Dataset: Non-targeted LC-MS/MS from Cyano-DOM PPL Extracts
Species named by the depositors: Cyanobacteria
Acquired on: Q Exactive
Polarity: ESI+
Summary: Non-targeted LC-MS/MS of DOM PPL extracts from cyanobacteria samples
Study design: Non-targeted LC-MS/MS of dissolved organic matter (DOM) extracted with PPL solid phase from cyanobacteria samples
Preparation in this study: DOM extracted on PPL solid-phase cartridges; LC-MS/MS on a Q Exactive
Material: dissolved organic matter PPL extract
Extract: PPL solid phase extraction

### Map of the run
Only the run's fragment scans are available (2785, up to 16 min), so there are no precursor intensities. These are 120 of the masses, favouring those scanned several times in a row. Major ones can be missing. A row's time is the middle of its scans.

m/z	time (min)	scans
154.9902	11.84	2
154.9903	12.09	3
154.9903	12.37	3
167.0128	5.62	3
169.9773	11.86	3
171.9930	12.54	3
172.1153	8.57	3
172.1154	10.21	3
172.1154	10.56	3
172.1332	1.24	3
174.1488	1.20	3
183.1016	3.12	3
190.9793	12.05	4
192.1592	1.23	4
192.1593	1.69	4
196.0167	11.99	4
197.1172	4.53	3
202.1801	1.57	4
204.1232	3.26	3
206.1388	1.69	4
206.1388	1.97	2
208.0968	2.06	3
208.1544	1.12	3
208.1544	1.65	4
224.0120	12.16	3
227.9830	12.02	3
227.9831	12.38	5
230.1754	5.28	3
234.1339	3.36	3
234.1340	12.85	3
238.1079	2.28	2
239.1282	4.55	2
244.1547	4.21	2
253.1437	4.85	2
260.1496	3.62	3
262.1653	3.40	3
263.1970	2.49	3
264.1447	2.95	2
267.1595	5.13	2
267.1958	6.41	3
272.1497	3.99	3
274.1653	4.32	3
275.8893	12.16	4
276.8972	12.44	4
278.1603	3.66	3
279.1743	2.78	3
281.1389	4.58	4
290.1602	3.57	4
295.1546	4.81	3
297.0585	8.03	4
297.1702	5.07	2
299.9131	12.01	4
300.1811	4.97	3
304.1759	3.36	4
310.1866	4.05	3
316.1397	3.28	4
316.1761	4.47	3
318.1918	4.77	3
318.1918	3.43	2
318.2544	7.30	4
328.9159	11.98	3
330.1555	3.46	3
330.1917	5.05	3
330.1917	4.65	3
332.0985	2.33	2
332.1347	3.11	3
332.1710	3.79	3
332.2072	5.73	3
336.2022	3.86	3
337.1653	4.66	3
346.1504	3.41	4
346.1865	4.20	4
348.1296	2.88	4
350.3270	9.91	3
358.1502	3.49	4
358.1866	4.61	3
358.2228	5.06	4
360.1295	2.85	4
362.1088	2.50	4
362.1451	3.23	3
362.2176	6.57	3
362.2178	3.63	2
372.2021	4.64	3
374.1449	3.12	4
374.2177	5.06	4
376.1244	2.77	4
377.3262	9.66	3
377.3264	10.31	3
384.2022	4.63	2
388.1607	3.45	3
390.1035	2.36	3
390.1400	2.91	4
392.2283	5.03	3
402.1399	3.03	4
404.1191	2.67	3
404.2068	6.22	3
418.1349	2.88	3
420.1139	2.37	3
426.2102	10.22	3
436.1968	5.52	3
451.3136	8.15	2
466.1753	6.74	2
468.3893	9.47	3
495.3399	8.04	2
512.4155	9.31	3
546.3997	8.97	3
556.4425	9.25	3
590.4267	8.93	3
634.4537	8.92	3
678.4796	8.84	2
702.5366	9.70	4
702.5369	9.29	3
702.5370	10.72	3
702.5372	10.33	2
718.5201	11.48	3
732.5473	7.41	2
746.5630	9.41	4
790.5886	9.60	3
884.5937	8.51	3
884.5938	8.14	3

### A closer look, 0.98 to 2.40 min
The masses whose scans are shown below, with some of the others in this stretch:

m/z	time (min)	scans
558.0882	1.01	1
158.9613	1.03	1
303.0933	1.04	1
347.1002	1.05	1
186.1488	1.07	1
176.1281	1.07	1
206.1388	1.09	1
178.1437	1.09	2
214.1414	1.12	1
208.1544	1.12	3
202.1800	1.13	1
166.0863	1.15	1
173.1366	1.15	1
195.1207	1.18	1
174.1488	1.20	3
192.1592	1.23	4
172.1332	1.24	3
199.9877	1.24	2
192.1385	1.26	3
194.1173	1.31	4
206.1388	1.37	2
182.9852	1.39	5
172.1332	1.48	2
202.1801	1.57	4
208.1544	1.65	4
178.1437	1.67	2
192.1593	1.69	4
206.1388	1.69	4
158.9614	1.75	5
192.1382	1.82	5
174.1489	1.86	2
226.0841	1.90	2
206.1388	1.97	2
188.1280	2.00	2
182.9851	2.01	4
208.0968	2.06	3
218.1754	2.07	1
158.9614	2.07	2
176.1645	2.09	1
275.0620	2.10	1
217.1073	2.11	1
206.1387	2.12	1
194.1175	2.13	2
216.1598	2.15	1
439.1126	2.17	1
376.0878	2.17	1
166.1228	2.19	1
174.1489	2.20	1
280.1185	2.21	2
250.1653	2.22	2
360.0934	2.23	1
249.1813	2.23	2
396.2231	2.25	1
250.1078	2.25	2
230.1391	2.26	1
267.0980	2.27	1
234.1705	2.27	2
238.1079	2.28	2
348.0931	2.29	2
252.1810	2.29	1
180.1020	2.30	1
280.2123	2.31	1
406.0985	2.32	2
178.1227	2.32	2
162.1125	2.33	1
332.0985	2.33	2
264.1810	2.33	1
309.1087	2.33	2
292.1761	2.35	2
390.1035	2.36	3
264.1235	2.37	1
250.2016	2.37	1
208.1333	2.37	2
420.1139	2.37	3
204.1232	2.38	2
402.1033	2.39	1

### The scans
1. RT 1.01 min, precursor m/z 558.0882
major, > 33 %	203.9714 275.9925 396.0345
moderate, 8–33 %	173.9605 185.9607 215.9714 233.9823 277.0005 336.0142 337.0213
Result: Neutral losses: C6H10O5 to 396.0345, C12H20O10 to 233.9823.

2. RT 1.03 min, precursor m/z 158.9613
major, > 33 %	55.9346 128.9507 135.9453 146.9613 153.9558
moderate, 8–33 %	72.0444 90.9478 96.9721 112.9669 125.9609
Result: Likely salt cluster ion.

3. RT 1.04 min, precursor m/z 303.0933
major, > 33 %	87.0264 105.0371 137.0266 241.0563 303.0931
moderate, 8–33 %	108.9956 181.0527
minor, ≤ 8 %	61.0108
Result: Ranked ion formulas (unconfirmed): C12H20N2O3PS+ 0.38.

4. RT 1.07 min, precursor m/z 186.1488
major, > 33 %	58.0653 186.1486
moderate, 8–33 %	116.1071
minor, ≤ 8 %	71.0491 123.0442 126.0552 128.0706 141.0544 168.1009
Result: Ion formula C10H20NO2+; adduct and structure open.

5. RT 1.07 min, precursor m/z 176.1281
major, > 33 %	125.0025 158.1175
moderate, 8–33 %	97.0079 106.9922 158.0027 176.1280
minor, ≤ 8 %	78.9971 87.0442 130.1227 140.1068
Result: Neutral losses: H2O to 158.1175. Ion C8H18NO3+, likely [M+H]+ of C8H17NO3; structure open.

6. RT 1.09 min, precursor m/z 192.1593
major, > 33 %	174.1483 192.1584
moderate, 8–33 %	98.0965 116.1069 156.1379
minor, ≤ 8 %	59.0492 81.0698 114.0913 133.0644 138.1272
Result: [M+H]+ of Triisopropanolamine (C9H21NO3); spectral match. CC(O)CN(CC(C)O)CC(C)O

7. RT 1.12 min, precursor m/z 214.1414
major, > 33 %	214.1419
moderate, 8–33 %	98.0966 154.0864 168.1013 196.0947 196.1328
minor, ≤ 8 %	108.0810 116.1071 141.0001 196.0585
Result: Ion formula C9H21NNaO3+; adduct and structure open. This ion alone may not settle the call.

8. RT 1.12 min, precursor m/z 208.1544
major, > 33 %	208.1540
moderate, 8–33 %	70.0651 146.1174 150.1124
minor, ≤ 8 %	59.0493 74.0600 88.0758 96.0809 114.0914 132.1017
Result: Assigned ions: 150.1124 C6H16NO3+, 146.1174 C7H16NO2+, 70.0651 C4H8N+. Ion formula C9H22NO4+; adduct and structure open.

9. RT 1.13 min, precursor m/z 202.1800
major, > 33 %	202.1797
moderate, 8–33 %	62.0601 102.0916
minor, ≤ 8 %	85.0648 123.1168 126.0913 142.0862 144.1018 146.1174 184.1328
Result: [M+H]+ of C11H23NO2, probably 4-Hydroxy-1-(2-hydroxyethyl)-2,2,6,6-tetramethylpiperidine, CC1(C)CC(O)CC(C)(C)N1CCO. Likely class: Piperidines.
Structure candidates for C11H23NO2 [M+H]+, most likely first:
4-Hydroxy-1-(2-hydroxyethyl)-2,2,6,6-tetramethylpiperidine, CC1(C)CC(O)CC(C)(C)N1CCO: 0.78
1-(2-hydroxyethyl)-2,2,5,6-tetramethylpiperidin-4-ol, CC1C(O)CC(C)(C)N(CCO)C1C: 0.04
1-(2-hydroxyethyl)-2,2,5,5-tetramethylpiperidin-4-ol, CC1(C)CN(CCO)C(C)(C)CC1O: 0.04
something else: 0.14

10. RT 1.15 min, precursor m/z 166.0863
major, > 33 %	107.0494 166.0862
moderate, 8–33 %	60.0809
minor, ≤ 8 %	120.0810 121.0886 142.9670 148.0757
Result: Ion formula C9H12NO2+; adduct and structure open.

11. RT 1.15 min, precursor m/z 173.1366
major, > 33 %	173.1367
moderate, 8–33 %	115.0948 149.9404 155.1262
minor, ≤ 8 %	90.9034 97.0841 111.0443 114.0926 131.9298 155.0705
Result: Neutral losses: H2O to 155.1262. Ion formula C9H18NO2+; adduct and structure open. The selected precursor is its M+1 isotope peak.

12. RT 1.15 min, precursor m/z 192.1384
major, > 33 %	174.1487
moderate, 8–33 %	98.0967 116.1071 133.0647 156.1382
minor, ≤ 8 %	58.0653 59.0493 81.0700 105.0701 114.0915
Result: Neutral losses: C3H9N to 133.0647. Ion formula C12H18NO+; adduct and structure open. This scan alone may not settle the call.

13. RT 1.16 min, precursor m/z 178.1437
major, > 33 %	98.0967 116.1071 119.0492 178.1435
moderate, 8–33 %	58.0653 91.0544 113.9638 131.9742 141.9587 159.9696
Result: Ion formula C8H20NO3+; adduct and structure open. Likely class: Organooxygen compounds. May be an in-source fragment.

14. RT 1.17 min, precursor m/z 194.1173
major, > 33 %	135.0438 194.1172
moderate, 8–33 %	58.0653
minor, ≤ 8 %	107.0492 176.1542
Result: Neutral losses: C3H9N to 135.0438. Peaks explained: 135.0438 C8H7O2+, 107.0492 C7H7O+, 58.0653 C3H8N+. [M]+ of C11H16NO2; a weak lead is (4-carboxyphenyl)methyl-trimethylazanium, C[N+](C)(C)Cc1ccc(C(=O)O)cc1 or something close to it.
Structure candidates for C11H16NO2 [M]+, most likely first:
(4-carboxyphenyl)methyl-trimethylazanium, C[N+](C)(C)Cc1ccc(C(=O)O)cc1: 0.35
(3-carboxyphenyl)methyl-trimethylazanium, C[N+](C)(C)Cc1cccc(C(=O)O)c1: 0.06
something else: 0.59

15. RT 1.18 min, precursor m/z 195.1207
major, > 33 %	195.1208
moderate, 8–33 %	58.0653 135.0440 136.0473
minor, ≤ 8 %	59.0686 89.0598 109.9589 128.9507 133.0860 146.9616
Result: Neutral losses: C3H9N to 136.0473. Ion formula C11H16NO2+; adduct and structure open. The selected precursor is its M+1 isotope peak.

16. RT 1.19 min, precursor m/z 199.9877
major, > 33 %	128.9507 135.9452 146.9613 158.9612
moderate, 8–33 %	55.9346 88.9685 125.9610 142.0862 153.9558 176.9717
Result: Likely inorganic or metal-containing ion.

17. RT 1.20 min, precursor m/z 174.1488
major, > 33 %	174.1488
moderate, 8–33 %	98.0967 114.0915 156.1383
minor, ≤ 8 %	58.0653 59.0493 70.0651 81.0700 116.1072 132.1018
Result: Comes out with scan 6, and the two masses fit one molecule, C9H21NO3, as [M+H]+ there and [M+H-H2O]+ here. So this ion is probably C9H20NO2+.

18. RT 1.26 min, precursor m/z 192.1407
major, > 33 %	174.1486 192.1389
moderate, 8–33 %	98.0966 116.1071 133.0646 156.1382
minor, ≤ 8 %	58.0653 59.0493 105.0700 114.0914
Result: Fragments with one fitting formula: 59.0493 C3H7O+, 58.0653 C3H8N+.

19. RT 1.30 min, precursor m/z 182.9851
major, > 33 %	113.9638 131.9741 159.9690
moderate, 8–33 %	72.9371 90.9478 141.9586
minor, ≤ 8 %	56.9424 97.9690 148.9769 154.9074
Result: Likely inorganic or metal-containing ion.

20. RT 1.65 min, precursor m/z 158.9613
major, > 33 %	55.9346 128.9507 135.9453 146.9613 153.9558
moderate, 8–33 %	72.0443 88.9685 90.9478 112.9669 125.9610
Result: Likely salt cluster ion.

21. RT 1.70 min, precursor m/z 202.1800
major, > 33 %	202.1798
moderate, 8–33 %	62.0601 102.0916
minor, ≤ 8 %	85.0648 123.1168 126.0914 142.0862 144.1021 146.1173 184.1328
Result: [M+H]+ of C11H23NO2, probably 4-Hydroxy-1-(2-hydroxyethyl)-2,2,6,6-tetramethylpiperidine, CC1(C)CC(O)CC(C)(C)N1CCO. Likely class: Piperidines.
Structure candidates for C11H23NO2 [M+H]+, most likely first:
4-Hydroxy-1-(2-hydroxyethyl)-2,2,6,6-tetramethylpiperidine, CC1(C)CC(O)CC(C)(C)N1CCO: 0.78
1-(2-hydroxyethyl)-2,2,5,6-tetramethylpiperidin-4-ol, CC1C(O)CC(C)(C)N(CCO)C1C: 0.04
1-(2-hydroxyethyl)-2,2,5,5-tetramethylpiperidin-4-ol, CC1(C)CN(CCO)C(C)(C)CC1O: 0.04
something else: 0.14

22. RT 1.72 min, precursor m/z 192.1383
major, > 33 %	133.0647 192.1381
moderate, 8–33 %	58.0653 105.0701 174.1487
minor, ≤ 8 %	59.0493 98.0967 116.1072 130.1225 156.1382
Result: Neutral losses: C3H9N to 133.0647. Ion formula C12H18NO+; adduct and structure open. This scan alone may not settle the call.
Structure candidates for C12H18NO [M]+, most likely first:
(4-acetylphenyl)methyl-trimethylazanium, CC(=O)c1ccc(C[N+](C)(C)C)cc1: 0.42
trimethyl-(2-oxo-3-phenylpropyl)azanium, C[N+](C)(C)CC(=O)Cc1ccccc1: 0.05
trimethyl-(2-oxo-1-phenylpropyl)azanium, CC(=O)C(c1ccccc1)[N+](C)(C)C: 0.05
something else: 0.48

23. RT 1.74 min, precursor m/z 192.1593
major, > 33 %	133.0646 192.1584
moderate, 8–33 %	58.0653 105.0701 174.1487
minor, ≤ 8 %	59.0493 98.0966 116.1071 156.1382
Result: Neutral losses: H2O to 174.1487. Ion formula C9H22NO3+; adduct and structure open.

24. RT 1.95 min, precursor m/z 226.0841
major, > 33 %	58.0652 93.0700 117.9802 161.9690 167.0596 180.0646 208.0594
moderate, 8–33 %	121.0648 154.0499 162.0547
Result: Ion formula C9H17KNO3+; adduct and structure open. This ion alone may not settle the call.

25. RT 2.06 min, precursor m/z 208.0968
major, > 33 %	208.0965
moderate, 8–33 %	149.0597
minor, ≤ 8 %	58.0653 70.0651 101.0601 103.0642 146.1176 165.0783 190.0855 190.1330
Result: Neutral losses: H2O to 190.0855. Assigned product ions: 190.0855 C11H12NO2+, 149.0597 C9H9O2+, 101.0601 C5H9O2+, 58.0653 C3H8N+. Ion C11H14NO3+, likely [M+H]+ of C11H13NO3; structure open.

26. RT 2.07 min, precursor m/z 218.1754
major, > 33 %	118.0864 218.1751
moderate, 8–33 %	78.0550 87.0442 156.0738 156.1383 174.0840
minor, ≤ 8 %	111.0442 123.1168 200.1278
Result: Ion C11H24NO3+, likely [M+H]+ of C11H23NO3; structure open.

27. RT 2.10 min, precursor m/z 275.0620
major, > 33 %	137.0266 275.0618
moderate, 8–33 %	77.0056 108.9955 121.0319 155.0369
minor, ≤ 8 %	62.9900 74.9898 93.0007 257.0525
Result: Neutral losses: H2O to 257.0525. Ranked ion formulas (unconfirmed): C10H16N2O3PS+ 0.09.

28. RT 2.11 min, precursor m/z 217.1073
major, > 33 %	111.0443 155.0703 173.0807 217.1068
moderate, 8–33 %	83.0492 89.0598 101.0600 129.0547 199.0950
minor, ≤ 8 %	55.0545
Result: [M+H]+ of C10H16O5; a weak lead is Lactone G (AA-DEG), O=C1CCCCC(=O)OCCOCCO1 or something close to it.
Structure candidates for C10H16O5 [M+H]+, most likely first:
Lactone G (AA-DEG), O=C1CCCCC(=O)OCCOCCO1: 0.31
something else: 0.69

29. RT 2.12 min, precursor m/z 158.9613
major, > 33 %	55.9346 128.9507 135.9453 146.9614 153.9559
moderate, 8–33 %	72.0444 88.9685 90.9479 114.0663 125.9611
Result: Likely salt cluster ion.

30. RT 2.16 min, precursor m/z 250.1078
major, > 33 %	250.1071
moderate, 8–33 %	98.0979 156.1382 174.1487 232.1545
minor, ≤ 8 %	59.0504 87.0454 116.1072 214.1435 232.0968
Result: Ion formula probably C13H16NO4+. This scan alone may not settle the call.

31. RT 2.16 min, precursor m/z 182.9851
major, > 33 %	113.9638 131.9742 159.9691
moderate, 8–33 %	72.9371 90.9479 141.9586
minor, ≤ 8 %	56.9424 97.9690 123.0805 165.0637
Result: Likely inorganic or metal-containing ion.

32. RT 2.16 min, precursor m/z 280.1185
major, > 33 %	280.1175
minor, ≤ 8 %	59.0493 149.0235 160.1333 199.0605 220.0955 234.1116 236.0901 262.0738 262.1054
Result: Ion formula probably C14H18NO5+.

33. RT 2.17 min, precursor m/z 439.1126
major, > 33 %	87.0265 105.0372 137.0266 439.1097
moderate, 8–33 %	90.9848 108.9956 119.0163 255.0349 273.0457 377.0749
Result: Ranked ion formulas (unconfirmed): C14H23N4O10S+ 0.11.

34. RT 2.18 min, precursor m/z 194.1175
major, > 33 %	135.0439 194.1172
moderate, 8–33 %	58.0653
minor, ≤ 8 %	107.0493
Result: Neutral losses: C3H9N to 135.0439. [M]+ of C11H16NO2; a weak lead is (4-carboxyphenyl)methyl-trimethylazanium, C[N+](C)(C)Cc1ccc(C(=O)O)cc1 or something close to it.
Structure candidates for C11H16NO2 [M]+, most likely first:
(4-carboxyphenyl)methyl-trimethylazanium, C[N+](C)(C)Cc1ccc(C(=O)O)cc1: 0.35
(3-carboxyphenyl)methyl-trimethylazanium, C[N+](C)(C)Cc1cccc(C(=O)O)c1: 0.06
something else: 0.59

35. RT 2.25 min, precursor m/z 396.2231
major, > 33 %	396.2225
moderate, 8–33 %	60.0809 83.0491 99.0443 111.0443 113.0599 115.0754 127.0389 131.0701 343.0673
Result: Ion formula probably C17H34NO9+. The call may need more than this one scan.

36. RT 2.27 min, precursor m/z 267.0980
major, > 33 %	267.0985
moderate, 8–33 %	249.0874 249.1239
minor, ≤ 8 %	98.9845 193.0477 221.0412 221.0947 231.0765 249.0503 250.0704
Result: Neutral losses: NH3 to 250.0704, H2O to 249.0874, 2 H2O to 231.0765. Peaks explained: 250.0704 C12H12NO5+, 249.0874 C12H13N2O4+, 231.0765 C12H11N2O3+. Ion C12H15N2O5+, likely [M+H]+ of C12H14N2O5; structure open.

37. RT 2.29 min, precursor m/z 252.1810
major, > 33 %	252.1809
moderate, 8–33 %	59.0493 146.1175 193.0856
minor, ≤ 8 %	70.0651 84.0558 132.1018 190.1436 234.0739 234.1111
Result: Ion C11H26NO5+, likely [M+H]+ of C11H25NO5; structure open.

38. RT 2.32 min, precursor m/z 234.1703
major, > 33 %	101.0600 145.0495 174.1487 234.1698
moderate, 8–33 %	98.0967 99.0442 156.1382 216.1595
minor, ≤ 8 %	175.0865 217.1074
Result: Neutral losses: C2H4O2 to 174.1487. Assigned ions: 216.1595 C11H22NO3+, 174.1487 C9H20NO2+, 156.1382 C9H18NO+, 101.0600 C5H9O2+, 99.0442 C5H7O2+, 98.0967 C6H12N+. Ion formula C11H24NO4+; adduct and structure open.

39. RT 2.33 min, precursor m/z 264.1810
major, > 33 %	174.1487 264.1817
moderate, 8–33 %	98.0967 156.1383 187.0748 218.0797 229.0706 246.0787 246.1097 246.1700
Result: Neutral losses: H2O to 246.1700. Assigned ions: 246.1700 C12H24NO4+, 174.1487 C9H20NO2+, 156.1383 C9H18NO+. Ion C12H26NO5+, likely [M+H]+ of C12H25NO5; structure open.

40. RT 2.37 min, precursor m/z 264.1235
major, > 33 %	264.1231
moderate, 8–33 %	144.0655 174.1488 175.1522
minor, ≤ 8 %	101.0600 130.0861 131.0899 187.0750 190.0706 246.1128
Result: Neutral losses: H2O to 246.1128. Assigned product ions: 187.0750 C12H11O2+, 144.0655 C6H10NO3+, 130.0861 C6H12NO2+, 101.0600 C5H9O2+. Ion C14H18NO4+, likely [M+H]+ of C14H17NO4; structure open.

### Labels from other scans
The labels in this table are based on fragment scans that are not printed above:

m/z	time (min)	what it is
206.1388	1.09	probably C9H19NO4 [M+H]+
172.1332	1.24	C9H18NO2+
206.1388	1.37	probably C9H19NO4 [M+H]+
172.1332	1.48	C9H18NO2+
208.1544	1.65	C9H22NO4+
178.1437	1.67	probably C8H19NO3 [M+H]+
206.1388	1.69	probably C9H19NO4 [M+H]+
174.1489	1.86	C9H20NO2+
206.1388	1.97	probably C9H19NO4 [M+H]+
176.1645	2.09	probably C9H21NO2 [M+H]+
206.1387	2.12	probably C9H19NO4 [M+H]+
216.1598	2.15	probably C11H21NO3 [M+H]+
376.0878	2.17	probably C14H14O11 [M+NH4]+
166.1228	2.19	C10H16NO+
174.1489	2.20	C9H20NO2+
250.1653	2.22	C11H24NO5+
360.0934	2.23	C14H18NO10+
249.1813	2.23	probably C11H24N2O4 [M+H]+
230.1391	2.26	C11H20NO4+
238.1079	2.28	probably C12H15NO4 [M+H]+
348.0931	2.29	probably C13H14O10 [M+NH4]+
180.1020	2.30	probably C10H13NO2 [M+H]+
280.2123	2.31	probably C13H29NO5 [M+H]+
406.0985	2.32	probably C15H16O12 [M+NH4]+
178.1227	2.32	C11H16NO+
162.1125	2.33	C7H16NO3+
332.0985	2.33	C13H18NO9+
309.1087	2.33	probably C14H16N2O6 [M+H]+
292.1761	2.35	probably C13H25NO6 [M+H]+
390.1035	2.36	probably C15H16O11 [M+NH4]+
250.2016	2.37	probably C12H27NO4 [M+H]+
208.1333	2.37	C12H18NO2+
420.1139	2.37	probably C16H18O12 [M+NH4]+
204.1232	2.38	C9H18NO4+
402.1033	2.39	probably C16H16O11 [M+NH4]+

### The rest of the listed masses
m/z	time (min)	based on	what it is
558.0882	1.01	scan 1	no label
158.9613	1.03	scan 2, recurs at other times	probably a salt cluster ion (perhaps background, or a peak's tail)
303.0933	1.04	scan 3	no label
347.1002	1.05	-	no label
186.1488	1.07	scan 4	C10H20NO2+
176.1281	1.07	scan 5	probably C8H17NO3 [M+H]+
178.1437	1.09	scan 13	C8H20NO3+
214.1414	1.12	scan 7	probably C9H21NNaO3+
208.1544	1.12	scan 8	C9H22NO4+
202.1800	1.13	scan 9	likely 4-Hydroxy-1-(2-hydroxyethyl)-2,2,6,6-tetramethylpiperidine, C11H23NO2 [M+H]+, usually a lab contaminant
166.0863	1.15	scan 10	C9H12NO2+
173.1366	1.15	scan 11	perhaps an isotope peak of C9H18NO2+
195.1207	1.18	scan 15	perhaps an isotope peak of C11H16NO2+
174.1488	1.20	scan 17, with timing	probably [M+H-H2O]+ of the molecule that gives 192.1592 (putatively Triisopropanolamine), usually a lab contaminant
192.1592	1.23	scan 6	putatively Triisopropanolamine, C9H21NO3 [M+H]+, usually a lab contaminant
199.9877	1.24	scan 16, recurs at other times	probably an inorganic or metal-containing ion (perhaps background, or a peak's tail)
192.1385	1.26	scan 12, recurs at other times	probably C12H18NO+ (perhaps background, or a peak's tail)
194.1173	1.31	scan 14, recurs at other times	tentatively (4-carboxyphenyl)methyl-trimethylazanium or an isomer, C11H16NO2 [M]+, usually a lab contaminant (perhaps background, or a peak's tail)
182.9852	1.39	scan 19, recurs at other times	probably an inorganic or metal-containing ion (perhaps background, or a peak's tail)
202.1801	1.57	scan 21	likely 4-Hydroxy-1-(2-hydroxyethyl)-2,2,6,6-tetramethylpiperidine, C11H23NO2 [M+H]+, usually a lab contaminant
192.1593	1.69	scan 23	probably C9H22NO3+
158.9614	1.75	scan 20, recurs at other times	probably a salt cluster ion (perhaps background, or a peak's tail)
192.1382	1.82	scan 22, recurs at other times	probably C12H18NO+ (perhaps background, or a peak's tail)
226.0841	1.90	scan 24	probably C9H17KNO3+
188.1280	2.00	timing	probably [M+H-H2O]+ of the molecule that gives 206.1388 (C9H19NO4)
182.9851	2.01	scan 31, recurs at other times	probably an inorganic or metal-containing ion (perhaps background, or a peak's tail)
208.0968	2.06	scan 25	probably C11H13NO3 [M+H]+
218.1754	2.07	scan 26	probably C11H23NO3 [M+H]+
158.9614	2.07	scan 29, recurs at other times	probably a salt cluster ion (perhaps background, or a peak's tail)
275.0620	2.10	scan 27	no label
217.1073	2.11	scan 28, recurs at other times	tentatively Lactone G (AA-DEG) or an isomer, C10H16O5 [M+H]+, usually a lab contaminant (perhaps background, or a peak's tail)
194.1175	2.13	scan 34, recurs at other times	tentatively (4-carboxyphenyl)methyl-trimethylazanium or an isomer, C11H16NO2 [M]+, usually a lab contaminant (perhaps background, or a peak's tail)
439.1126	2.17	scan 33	no label
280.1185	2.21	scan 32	tentatively C14H18NO5+
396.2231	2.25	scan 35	tentatively C17H34NO9+
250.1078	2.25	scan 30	tentatively C13H16NO4+
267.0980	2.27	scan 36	probably C12H14N2O5 [M+H]+
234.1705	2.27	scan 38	C11H24NO4+
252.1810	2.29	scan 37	probably C11H25NO5 [M+H]+
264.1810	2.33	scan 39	probably C12H25NO5 [M+H]+
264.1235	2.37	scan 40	probably C14H17NO4 [M+H]+

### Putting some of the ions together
- At 1.23 min, 2 masses probably come from one molecule, putatively Triisopropanolamine (C9H21NO3), usually a lab contaminant: 192.1592 [M+H]+ and 174.1488 [M+H-H2O]+.
- At 1.97 min, 2 masses probably come from one molecule, C9H19NO4: 206.1388 [M+H]+ and 188.1280 [M+H-H2O]+.